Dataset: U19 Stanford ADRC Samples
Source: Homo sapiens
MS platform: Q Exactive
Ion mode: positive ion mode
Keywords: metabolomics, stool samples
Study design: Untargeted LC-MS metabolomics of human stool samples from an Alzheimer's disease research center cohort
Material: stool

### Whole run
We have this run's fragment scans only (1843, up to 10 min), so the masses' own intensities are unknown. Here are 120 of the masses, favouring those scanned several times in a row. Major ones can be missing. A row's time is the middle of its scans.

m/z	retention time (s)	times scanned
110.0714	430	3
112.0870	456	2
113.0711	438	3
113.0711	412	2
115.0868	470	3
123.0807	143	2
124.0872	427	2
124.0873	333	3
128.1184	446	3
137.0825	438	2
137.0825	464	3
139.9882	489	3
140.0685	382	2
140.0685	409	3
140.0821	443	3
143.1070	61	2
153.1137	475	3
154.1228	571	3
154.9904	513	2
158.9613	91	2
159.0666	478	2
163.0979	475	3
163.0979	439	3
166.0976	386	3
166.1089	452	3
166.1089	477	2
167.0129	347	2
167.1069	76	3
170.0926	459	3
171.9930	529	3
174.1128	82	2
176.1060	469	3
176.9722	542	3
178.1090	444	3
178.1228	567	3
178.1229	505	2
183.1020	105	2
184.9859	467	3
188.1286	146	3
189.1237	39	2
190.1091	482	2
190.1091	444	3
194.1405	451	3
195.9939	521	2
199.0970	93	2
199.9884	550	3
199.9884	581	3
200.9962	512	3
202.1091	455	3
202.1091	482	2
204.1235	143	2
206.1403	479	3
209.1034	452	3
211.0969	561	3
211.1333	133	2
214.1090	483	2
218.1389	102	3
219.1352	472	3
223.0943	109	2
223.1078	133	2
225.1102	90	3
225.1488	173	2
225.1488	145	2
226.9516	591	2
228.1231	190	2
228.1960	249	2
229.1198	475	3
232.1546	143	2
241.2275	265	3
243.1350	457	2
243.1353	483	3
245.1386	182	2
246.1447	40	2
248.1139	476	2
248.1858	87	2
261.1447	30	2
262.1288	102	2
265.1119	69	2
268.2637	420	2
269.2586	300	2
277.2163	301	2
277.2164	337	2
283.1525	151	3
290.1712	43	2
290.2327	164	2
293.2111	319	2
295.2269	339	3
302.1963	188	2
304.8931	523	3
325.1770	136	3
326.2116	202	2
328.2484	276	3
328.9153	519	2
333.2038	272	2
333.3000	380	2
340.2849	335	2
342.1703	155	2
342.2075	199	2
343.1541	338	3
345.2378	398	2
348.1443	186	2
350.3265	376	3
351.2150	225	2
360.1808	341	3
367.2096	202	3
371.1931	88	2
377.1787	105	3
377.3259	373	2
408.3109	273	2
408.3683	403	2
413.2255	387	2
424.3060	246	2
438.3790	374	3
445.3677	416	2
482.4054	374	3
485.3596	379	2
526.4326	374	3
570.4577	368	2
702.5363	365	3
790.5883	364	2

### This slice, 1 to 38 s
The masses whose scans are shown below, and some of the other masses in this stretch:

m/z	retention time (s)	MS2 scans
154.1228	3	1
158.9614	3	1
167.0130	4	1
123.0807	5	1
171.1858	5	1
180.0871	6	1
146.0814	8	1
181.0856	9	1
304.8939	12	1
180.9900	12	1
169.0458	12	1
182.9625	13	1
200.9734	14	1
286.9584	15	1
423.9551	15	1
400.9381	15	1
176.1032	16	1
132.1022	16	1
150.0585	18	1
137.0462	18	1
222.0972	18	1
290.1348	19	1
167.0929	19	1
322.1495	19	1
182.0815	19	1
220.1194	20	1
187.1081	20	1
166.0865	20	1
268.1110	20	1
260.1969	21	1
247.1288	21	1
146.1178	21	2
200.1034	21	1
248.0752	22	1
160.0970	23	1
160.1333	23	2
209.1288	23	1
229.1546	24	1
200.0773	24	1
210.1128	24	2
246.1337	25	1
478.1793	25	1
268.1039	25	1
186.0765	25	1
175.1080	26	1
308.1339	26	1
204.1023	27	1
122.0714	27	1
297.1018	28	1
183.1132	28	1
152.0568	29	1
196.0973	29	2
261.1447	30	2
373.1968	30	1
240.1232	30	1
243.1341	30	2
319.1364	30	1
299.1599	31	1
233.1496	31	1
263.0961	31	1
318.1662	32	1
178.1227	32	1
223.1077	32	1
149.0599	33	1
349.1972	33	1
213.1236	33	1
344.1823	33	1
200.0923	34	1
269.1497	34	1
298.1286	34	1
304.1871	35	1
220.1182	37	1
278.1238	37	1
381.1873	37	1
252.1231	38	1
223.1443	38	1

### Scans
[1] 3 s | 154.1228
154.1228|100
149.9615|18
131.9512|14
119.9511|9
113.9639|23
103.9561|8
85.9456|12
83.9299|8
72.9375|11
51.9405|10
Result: Tentative composition C9H16NO+.

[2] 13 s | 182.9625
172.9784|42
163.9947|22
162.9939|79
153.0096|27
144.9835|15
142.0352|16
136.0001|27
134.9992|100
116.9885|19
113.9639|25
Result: No confident formula. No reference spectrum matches.

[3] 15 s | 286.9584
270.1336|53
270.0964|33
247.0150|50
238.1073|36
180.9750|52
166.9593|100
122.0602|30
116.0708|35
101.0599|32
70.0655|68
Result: Small ions: 70.0655 C4H8N+. Possible markers: 70.0655 (proline immonium). No confident formula. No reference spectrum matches.

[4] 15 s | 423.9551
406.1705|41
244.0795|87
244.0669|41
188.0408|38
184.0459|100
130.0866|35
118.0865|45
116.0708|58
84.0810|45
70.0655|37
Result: Small ions: 130.0866 C6H12NO2+, 118.0865 C5H12NO2+, 116.0708 C5H10NO2+, 84.0810 C5H10N+, 70.0655 C4H8N+. Possible markers: 84.0810 (lysine or pipecolate immonium), 70.0655 (proline immonium). No confident formula. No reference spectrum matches.

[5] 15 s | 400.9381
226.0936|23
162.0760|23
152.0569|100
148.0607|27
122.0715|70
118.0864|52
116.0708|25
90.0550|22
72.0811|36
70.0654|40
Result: Small ions: 148.0607 C5H10NO4+, 122.0715 C6H8N3+, 118.0864 C5H12NO2+, 116.0708 C5H10NO2+, 90.0550 C3H8NO2+, 72.0811 C4H10N+, 70.0654 C4H8N+. Possible markers: 70.0654 (proline immonium). No confident formula. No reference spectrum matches.

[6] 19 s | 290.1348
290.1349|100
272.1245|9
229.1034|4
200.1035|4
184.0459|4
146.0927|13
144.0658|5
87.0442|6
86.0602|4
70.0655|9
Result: Tentative composition C11H20N3O6+.
Peak assignments: 70.0655 = C4H8N+; 86.0602 = C4H8NO+; 87.0442 = C4H7O2+; 144.0658 = C6H10NO3+ (loss of C5H10N2O3); 146.0927 = C5H12N3O2+ (loss of C6H8O4); 200.1035 = C8H14N3O3+ (loss of C3H6O3); 272.1245 = C11H18N3O5+ (loss of H2O); 290.1349 = C11H20N3O6+ precursor

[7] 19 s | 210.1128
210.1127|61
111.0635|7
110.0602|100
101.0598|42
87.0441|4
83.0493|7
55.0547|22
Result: Ion formula C11H16NO3+; adduct and structure open.
Peak assignments: 55.0547 = C4H7+ (loss of C7H9NO3); 83.0493 = C5H7O+ (loss of C6H9NO2); 87.0441 = C4H7O2+ (loss of C7H9NO); 101.0598 = C5H9O2+ (loss of C6H7NO); 110.0602 = C6H8NO+ (loss of C5H8O2); 210.1127 = C11H16NO3+ precursor

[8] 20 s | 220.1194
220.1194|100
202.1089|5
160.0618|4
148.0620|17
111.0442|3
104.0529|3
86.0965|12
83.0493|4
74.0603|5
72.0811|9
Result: Ion formula C10H14N5O+; adduct and structure open. Class: Imidazopyrimidines.
Peak assignments: 72.0811 = C4H10N+ (loss of C6H4N4O); 74.0603 = C3H8NO+ (loss of C7H6N4); 83.0493 = C5H7O+ (loss of C5H7N5); 148.0620 = C6H6N5+ (loss of C4H8O); 160.0618 = C7H6N5+ (loss of C3H8O); 202.1089 = C10H12N5+ (loss of H2O); 220.1194 = C10H14N5O+ precursor

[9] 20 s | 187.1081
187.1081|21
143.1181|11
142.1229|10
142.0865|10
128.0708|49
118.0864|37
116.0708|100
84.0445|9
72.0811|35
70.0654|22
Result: Ion formula C8H15N2O3+; adduct and structure open. Class: Carboxylic acids and derivatives.
Peak assignments: 70.0654 = C4H8N+ (loss of C4H7NO3); 72.0811 = C4H10N+ (loss of C4H5NO3); 84.0445 = C4H6NO+ (loss of C4H9NO2); 116.0708 = C5H10NO2+ (loss of C3H5NO); 118.0864 = C5H12NO2+ (loss of C3H3NO); 128.0708 = C6H10NO2+ (loss of C2H5NO); 142.0865 = C7H12NO2+ (loss of CH3NO); 143.1181 = C7H15N2O+ (loss of CO2); 187.1081 = C8H15N2O3+ precursor

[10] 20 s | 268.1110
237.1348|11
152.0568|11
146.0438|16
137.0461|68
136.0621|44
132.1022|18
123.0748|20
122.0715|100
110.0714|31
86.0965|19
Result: Small ions: 122.0715 C6H8N3+, 110.0714 C5H8N3+, 86.0965 C5H12N+. Possible markers: 110.0714 (histidine immonium), 86.0965 (leucine or isoleucine immonium). No confident formula. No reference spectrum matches.

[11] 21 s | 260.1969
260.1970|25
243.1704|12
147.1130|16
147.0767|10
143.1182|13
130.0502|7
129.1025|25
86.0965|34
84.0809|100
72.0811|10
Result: Ion C12H26N3O3+, likely [M+H]+ of C12H25N3O3; structure open. Class: Carboxylic acids and derivatives.
Candidates for C12H25N3O3 [M+H]+, with the chance of each: isoleucyl-lysine, CCC(C)C(N)C(=O)NC(CCCCN)C(=O)O, p=17%; leucyllysine, CC(C)CC(N)C(=O)NC(CCCCN)C(=O)O, p=10%; H-Lys-Leu-OH, CC(C)CC(NC(=O)C(N)CCCCN)C(=O)O, p=4%; Lysyl-Isoleucine, CCC(C)C(NC(=O)C(N)CCCCN)C(=O)O, p=4%; something else, p=65%
Peak assignments: 72.0811 = C4H10N+ (loss of C8H16N2O3); 84.0809 = C5H10N+ (loss of C7H16N2O3); 86.0965 = C5H12N+ (loss of C7H14N2O3); 129.1025 = C6H13N2O+ (loss of C6H13NO2); 130.0502 = C5H8NO3+ (loss of C7H18N2); 143.1182 = C7H15N2O+ (loss of C5H11NO2); 147.0767 = C5H11N2O3+ (loss of C7H15N); 147.1130 = C6H15N2O2+ (loss of C6H11NO); 243.1704 = C12H23N2O3+ (loss of NH3); 260.1970 = C12H26N3O3+ precursor

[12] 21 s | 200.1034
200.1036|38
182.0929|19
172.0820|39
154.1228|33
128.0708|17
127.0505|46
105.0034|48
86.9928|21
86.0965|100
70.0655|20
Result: Tentative composition C8H14N3O3+. A better scan would help confirm this.
Peak assignments: 70.0655 = C4H8N+ (loss of C4H6N2O3); 86.0965 = C5H12N+ (loss of C3H2N2O3); 127.0505 = C5H7N2O2+ (loss of C3H7NO); 128.0708 = C6H10NO2+ (loss of C2H4N2O); 182.0929 = C8H12N3O2+ (loss of H2O); 200.1036 = C8H14N3O3+ precursor

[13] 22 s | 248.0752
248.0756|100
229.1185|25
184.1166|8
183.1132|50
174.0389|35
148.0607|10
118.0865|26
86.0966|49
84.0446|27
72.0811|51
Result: Small ions: 148.0607 C5H10NO4+, 118.0865 C5H12NO2+, 86.0966 C5H12N+, 84.0446 C4H6NO+, 72.0811 C4H10N+. Possible markers: 86.0966 (leucine or isoleucine immonium), 84.0446 (glutamate or glutamine fragment). No confident formula. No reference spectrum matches.

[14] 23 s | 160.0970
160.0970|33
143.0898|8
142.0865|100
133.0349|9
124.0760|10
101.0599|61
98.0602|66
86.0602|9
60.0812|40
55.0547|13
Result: Ion C7H14NO3+, likely [M+H]+ of C7H13NO3; structure open.
Candidates for C7H13NO3 [M+H]+, with the chance of each: C2:0 N-Acyl 5-aminovaleric acid, CC(=O)NCCCCC(=O)O, p=28%; 1-(2,3-dihydroxypropyl)pyrrolidin-2-one, O=C1CCCN1CC(O)CO (in silico), p=3%; something else, p=69%
Peak assignments: 55.0547 = C4H7+ (loss of C3H7NO3); 60.0812 = C3H10N+ (loss of C4H4O3); 86.0602 = C4H8NO+ (loss of C3H6O2); 98.0602 = C5H8NO+ (loss of C2H6O2); 101.0599 = C5H9O2+ (loss of C2H5NO); 124.0760 = C7H10NO+ (loss of 2 H2O); 142.0865 = C7H12NO2+ (loss of H2O); 160.0970 = C7H14NO3+ precursor

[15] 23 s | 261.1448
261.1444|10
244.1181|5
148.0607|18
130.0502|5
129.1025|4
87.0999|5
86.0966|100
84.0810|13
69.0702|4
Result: Level 2: Leu-Glu | C11H20N2O5 | [M+H]+ | CC(C)CC(N)C(=O)NC(CCC(=O)O)C(=O)O Isomers are not excluded. Belongs to Carboxylic acids and derivatives.
Peak assignments: 69.0702 = C5H9+ (loss of C6H12N2O5); 84.0810 = C5H10N+ (loss of C6H11NO5); 86.0966 = C5H12N+ (loss of C6H9NO5); 129.1025 = C6H13N2O+ (loss of C5H8O4); 130.0502 = C5H8NO3+ (loss of C6H13NO2); 148.0607 = C5H10NO4+ (loss of C6H11NO); 261.1444 = C11H21N2O5+ precursor

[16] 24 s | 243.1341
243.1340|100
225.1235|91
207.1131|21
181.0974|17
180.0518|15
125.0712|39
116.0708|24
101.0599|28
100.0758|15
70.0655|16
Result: Ion C11H19N2O4+, likely [M+H]+ of C11H18N2O4; structure open. Class: Carboxylic acids and derivatives.
Peak assignments: 70.0655 = C4H8N+ (loss of C7H11NO4); 100.0758 = C5H10NO+ (loss of C6H9NO3); 101.0599 = C5H9O2+ (loss of C6H10N2O2); 116.0708 = C5H10NO2+ (loss of C6H9NO2); 125.0712 = C6H9N2O+ (loss of C5H10O3); 181.0974 = C9H13N2O2+ (loss of C2H6O2); 207.1131 = C11H15N2O2+ (loss of 2 H2O); 225.1235 = C11H17N2O3+ (loss of H2O); 243.1340 = C11H19N2O4+ precursor

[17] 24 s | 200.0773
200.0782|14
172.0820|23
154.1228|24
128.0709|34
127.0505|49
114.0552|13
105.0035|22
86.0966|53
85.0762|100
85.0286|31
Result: Losses from the precursor: CO to 172.0820. Small ions: 127.0505 C5H7N2O2+. No confident formula. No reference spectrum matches.

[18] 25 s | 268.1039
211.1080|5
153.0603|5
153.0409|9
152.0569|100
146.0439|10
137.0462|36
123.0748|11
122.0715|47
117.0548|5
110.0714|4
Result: Ion C10H14N5O4+, likely [M+H]+ of C10H13N5O4; structure open.
Peak assignments: 110.0714 = C5H8N3+ (loss of C5H6N2O4); 117.0548 = C5H9O3+ (loss of C5H5N5O); 122.0715 = C6H8N3+ (loss of C4H6N2O4); 137.0462 = C5H5N4O+ (loss of C5H9NO3); 152.0569 = C5H6N5O+ (loss of C5H8O3); 153.0409 = C5H5N4O2+ (loss of C5H9NO2)

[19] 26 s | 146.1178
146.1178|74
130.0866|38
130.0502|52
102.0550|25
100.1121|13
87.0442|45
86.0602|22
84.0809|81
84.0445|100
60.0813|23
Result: Ion formula C7H16NO2+; adduct and structure open.
Peak assignments: 60.0813 = C3H10N+ (loss of C4H6O2); 84.0445 = C4H6NO+; 84.0809 = C5H10N+ (loss of C2H6O2); 86.0602 = C4H8NO+ (loss of C3H8O); 87.0442 = C4H7O2+ (loss of C3H9N); 100.1121 = C6H14N+ (loss of CH2O2); 102.0550 = C4H8NO2+ (loss of C3H8); 130.0866 = C6H12NO2+ (loss of CH4); 146.1178 = C7H16NO2+ precursor

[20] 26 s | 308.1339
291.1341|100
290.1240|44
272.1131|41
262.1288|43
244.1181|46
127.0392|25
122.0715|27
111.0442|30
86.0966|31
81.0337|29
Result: Tentative composition C12H22NO8+.
Peak assignments: 81.0337 = C5H5O+; 86.0966 = C5H12N+; 111.0442 = C6H7O2+ (loss of C6H15NO6); 127.0392 = C6H7O3+ (loss of C6H15NO5); 244.1181 = C11H18NO5+ (loss of CH2O2 + H2O); 262.1288 = C11H20NO6+ (loss of CH2O2); 272.1131 = C12H18NO6+ (loss of 2 H2O); 290.1240 = C12H20NO7+ (loss of H2O)

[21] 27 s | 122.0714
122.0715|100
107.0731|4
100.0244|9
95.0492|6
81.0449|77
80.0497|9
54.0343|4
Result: Ion formula C6H8N3+; adduct and structure open.
Peak assignments: 54.0343 = C3H4N+ (loss of C3H4N2); 80.0497 = C5H6N+ (loss of CH2N2); 81.0449 = C4H5N2+ (loss of C2H3N); 122.0715 = C6H8N3+ precursor

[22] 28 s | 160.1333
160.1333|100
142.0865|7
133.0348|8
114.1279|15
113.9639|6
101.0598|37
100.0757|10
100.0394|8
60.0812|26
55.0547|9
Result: Ion formula C8H18NO2+; adduct and structure open.
Peak assignments: 55.0547 = C4H7+ (loss of C4H11NO2); 60.0812 = C3H10N+ (loss of C5H8O2); 100.0757 = C5H10NO+ (loss of C3H8O); 101.0598 = C5H9O2+ (loss of C3H9N); 114.1279 = C7H16N+ (loss of CH2O2); 160.1333 = C8H18NO2+ precursor

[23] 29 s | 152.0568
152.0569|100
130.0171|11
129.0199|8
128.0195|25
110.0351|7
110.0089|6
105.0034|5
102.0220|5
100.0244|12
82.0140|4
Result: Ion formula C5H6N5O+; adduct and structure open.

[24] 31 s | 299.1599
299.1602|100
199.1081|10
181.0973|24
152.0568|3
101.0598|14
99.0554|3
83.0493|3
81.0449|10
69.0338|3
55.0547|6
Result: Tentative composition C14H23N2O5+. This ion alone may not settle the call.
Peak assignments: 55.0547 = C4H7+; 69.0338 = C4H5O+; 81.0449 = C4H5N2+; 83.0493 = C5H7O+; 99.0554 = C4H7N2O+; 101.0598 = C5H9O2+ (loss of C9H14N2O3); 181.0973 = C9H13N2O2+ (loss of C5H10O3); 199.1081 = C9H15N2O3+ (loss of C5H8O2); 299.1602 = C14H23N2O5+ precursor

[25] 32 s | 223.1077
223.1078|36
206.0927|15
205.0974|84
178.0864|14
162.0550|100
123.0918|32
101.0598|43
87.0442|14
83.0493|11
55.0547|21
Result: Ion formula C11H15N2O3+; adduct and structure open.
Peak assignments: 55.0547 = C4H7+ (loss of C7H8N2O3); 83.0493 = C5H7O+ (loss of C6H8N2O2); 87.0442 = C4H7O2+ (loss of C7H8N2O); 101.0598 = C5H9O2+ (loss of C6H6N2O); 123.0918 = C7H11N2+ (loss of C4H4O3); 162.0550 = C9H8NO2+ (loss of C2H7NO); 178.0864 = C10H12NO2+ (loss of CH3NO); 205.0974 = C11H13N2O2+ (loss of H2O); 223.1078 = C11H15N2O3+ precursor

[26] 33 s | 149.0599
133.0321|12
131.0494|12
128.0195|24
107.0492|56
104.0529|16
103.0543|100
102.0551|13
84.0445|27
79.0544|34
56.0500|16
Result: Ion C9H9O2+, likely [M+H]+ of C9H8O2; structure open.
Peak assignments: 79.0544 = C6H7+ (loss of C3H2O2); 103.0543 = C8H7+ (loss of CH2O2); 107.0492 = C7H7O+ (loss of C2H2O); 131.0494 = C9H7O+ (loss of H2O)

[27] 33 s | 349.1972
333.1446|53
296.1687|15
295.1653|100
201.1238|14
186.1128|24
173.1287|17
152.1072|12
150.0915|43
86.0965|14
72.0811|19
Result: Ion C15H29N2O7+, likely [M+H]+ of C15H28N2O7; structure open. Class: Carboxylic acids and derivatives.
Peak assignments: 72.0811 = C4H10N+; 86.0965 = C5H12N+; 150.0915 = C9H12NO+; 152.1072 = C9H14NO+ (loss of C6H15NO6); 173.1287 = C8H17N2O2+ (loss of C7H12O5); 186.1128 = C9H16NO3+ (loss of C6H13NO4); 201.1238 = C9H17N2O3+ (loss of C6H12O4); 295.1653 = C15H23N2O4+ (loss of 3 H2O)

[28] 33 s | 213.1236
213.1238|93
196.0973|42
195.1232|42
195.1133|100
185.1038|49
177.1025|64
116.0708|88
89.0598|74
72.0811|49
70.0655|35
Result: Ion formula C10H17N2O3+; adduct and structure open.
Peak assignments: 70.0655 = C4H8N+ (loss of C6H9NO3); 72.0811 = C4H10N+ (loss of C6H7NO3); 89.0598 = C4H9O2+ (loss of C6H8N2O); 116.0708 = C5H10NO2+ (loss of C5H7NO); 177.1025 = C10H13N2O+ (loss of 2 H2O); 195.1133 = C10H15N2O2+ (loss of H2O); 196.0973 = C10H14NO3+ (loss of NH3); 213.1238 = C10H17N2O3+ precursor

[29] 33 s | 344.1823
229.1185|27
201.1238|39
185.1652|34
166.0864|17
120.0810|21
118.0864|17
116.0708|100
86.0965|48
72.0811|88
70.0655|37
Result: Ion C15H26N3O6+, likely [M+H]+ of C15H25N3O6; structure open. Class: Carboxylic acids and derivatives.
Candidates for C15H25N3O6 [M+H]+, with the chance of each: Val-Glu-Pro, CC(C)C(N)C(=O)NC(CCC(=O)O)C(=O)N1CCCC1C(=O)O, p=38%; Glu-Val-Pro, CC(C)C(NC(=O)C(N)CCC(=O)O)C(=O)N1CCCC1C(=O)O, p=11%; something else, p=51%
Peak assignments: 70.0655 = C4H8N+; 72.0811 = C4H10N+; 86.0965 = C5H12N+; 116.0708 = C5H10NO2+; 118.0864 = C5H12NO2+; 120.0810 = C8H10N+; 166.0864 = C9H12NO2+ (loss of C6H14N2O4); 185.1652 = C10H21N2O+ (loss of C5H5NO5); 201.1238 = C9H17N2O3+ (loss of C6H9NO3); 229.1185 = C10H17N2O4+ (loss of C5H9NO2)

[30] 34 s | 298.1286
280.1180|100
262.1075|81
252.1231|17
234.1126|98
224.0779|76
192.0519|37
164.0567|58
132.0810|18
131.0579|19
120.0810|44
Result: Ion C14H20NO6+, likely [M+H]+ of C14H19NO6; structure open. Class: Carboxylic acids and derivatives.
Candidates for C14H19NO6 [M+H]+, with the chance of each: O=C(O)C(Cc1ccccc1)NCC1(O)OCC(O)C1O, p=24%; O=C(O)C(Cc1ccccc1)NCC(=O)C(O)C(O)CO, p=19%; something else, p=57%
Peak assignments: 120.0810 = C8H10N+ (loss of C6H10O6); 132.0810 = C9H10N+ (loss of C5H10O6); 234.1126 = C13H16NO3+ (loss of CH2O2 + H2O); 252.1231 = C13H18NO4+ (loss of CH2O2); 262.1075 = C14H16NO4+ (loss of 2 H2O); 280.1180 = C14H18NO5+ (loss of H2O)

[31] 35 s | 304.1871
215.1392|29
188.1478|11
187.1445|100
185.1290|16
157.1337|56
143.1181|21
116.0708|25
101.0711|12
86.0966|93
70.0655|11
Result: Ion C13H26N3O5+, likely [M+H]+ of C13H25N3O5; structure open. Class: Polypeptides.
Candidates for C13H25N3O5 [M+H]+, with the chance of each: Leu-Ala-Thr, CC(C)CC(N)C(=O)NC(C)C(=O)NC(C(=O)O)C(C)O, p=11%; something else, p=89%
Peak assignments: 70.0655 = C4H8N+; 86.0966 = C5H12N+; 101.0711 = C4H9N2O+; 116.0708 = C5H10NO2+ (loss of C8H16N2O3); 143.1181 = C7H15N2O+ (loss of C6H11NO4); 157.1337 = C8H17N2O+ (loss of C5H9NO4); 185.1290 = C9H17N2O2+ (loss of C4H9NO3); 187.1445 = C9H19N2O2+ (loss of C4H7NO3); 215.1392 = C10H19N2O3+ (loss of C3H7NO2)

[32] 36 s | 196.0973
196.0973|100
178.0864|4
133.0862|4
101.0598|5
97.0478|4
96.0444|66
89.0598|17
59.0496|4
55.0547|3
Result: Ion formula C10H14NO3+; adduct and structure open. Possibly formed in the source.
Peak assignments: 55.0547 = C4H7+ (loss of C6H7NO3); 59.0496 = C3H7O+ (loss of C7H7NO2); 89.0598 = C4H9O2+ (loss of C6H5NO); 96.0444 = C5H6NO+ (loss of C5H8O2); 101.0598 = C5H9O2+ (loss of C5H5NO); 178.0864 = C10H12NO2+ (loss of H2O); 196.0973 = C10H14NO3+ precursor

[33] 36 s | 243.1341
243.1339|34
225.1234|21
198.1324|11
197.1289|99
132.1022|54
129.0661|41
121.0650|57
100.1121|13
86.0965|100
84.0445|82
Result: Level 3: related to the [M+H]+ ion of Pyroglutamylvaline, CC(C)C(NC(=O)C1CCC(=O)N1)C(=O)O, with +CH2 (+14.0157 Da). (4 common, 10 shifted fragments) Ion C11H19N2O4+, neutral C11H18N2O4. Treat the relationship as a lead only.
Peak assignments: 84.0445 = C4H6NO+ (loss of C7H13NO3); 86.0965 = C5H12N+ (loss of C6H7NO4); 100.1121 = C6H14N+ (loss of C5H5NO4); 129.0661 = C5H9N2O2+ (loss of C6H10O2); 132.1022 = C6H14NO2+ (loss of C5H5NO2); 197.1289 = C10H17N2O2+ (loss of CH2O2); 225.1234 = C11H17N2O3+ (loss of H2O); 243.1339 = C11H19N2O4+ precursor

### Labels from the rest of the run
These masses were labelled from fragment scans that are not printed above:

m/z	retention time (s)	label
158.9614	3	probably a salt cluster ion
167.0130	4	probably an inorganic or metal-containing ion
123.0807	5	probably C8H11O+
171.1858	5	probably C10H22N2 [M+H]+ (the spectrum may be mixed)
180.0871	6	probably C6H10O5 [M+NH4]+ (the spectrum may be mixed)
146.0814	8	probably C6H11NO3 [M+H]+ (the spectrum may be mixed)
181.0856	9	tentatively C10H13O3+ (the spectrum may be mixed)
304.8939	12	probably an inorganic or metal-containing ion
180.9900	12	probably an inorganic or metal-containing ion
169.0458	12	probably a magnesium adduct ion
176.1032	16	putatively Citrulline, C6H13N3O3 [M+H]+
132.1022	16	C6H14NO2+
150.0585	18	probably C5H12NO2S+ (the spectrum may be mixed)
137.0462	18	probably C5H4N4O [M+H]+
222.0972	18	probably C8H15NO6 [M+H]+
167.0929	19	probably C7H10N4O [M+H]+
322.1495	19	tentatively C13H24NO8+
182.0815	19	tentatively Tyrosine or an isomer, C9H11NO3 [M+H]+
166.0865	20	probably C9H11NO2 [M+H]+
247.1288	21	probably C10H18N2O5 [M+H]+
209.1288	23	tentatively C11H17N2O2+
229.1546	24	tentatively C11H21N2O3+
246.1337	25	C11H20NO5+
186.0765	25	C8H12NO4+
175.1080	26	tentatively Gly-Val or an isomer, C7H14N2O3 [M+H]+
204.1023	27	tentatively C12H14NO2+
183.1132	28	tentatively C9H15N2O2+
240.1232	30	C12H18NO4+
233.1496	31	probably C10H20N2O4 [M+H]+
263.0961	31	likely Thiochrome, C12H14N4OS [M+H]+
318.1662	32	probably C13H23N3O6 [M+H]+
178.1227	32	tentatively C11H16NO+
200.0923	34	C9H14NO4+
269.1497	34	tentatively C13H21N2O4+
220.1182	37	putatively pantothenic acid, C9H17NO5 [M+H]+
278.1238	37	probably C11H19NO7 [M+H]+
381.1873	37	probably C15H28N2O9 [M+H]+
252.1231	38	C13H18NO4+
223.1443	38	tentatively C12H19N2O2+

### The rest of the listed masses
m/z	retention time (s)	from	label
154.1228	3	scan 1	tentatively C9H16NO+
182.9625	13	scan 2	unknown
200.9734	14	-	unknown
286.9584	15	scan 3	unknown
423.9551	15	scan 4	unknown
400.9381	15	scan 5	unknown
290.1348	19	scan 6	tentatively C11H20N3O6+
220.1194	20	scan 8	C10H14N5O+
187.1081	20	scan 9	C8H15N2O3+
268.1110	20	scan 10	unknown
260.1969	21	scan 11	probably C12H25N3O3 [M+H]+
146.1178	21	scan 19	C7H16NO2+
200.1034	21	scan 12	tentatively C8H14N3O3+
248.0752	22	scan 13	unknown
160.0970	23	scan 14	probably C7H13NO3 [M+H]+
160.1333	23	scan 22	C8H18NO2+
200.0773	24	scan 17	unknown
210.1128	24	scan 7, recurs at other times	C11H16NO3+ (perhaps background, or a peak's tail)
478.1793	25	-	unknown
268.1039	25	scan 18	probably C10H13N5O4 [M+H]+
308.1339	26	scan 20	tentatively C12H22NO8+
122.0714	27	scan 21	C6H8N3+
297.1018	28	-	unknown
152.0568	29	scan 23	probably C5H6N5O+
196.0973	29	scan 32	C10H14NO3+
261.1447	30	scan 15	putatively Leu-Glu or an isomer, C11H20N2O5 [M+H]+
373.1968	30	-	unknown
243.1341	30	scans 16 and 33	probably C11H18N2O4 [M+H]+
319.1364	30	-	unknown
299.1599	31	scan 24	tentatively C14H23N2O5+
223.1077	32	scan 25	C11H15N2O3+
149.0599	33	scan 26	probably C9H8O2 [M+H]+
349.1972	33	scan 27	probably C15H28N2O7 [M+H]+
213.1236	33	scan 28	C10H17N2O3+
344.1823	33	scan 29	probably C15H25N3O6 [M+H]+
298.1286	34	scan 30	probably C14H19NO6 [M+H]+
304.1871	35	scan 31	probably C13H25N3O5 [M+H]+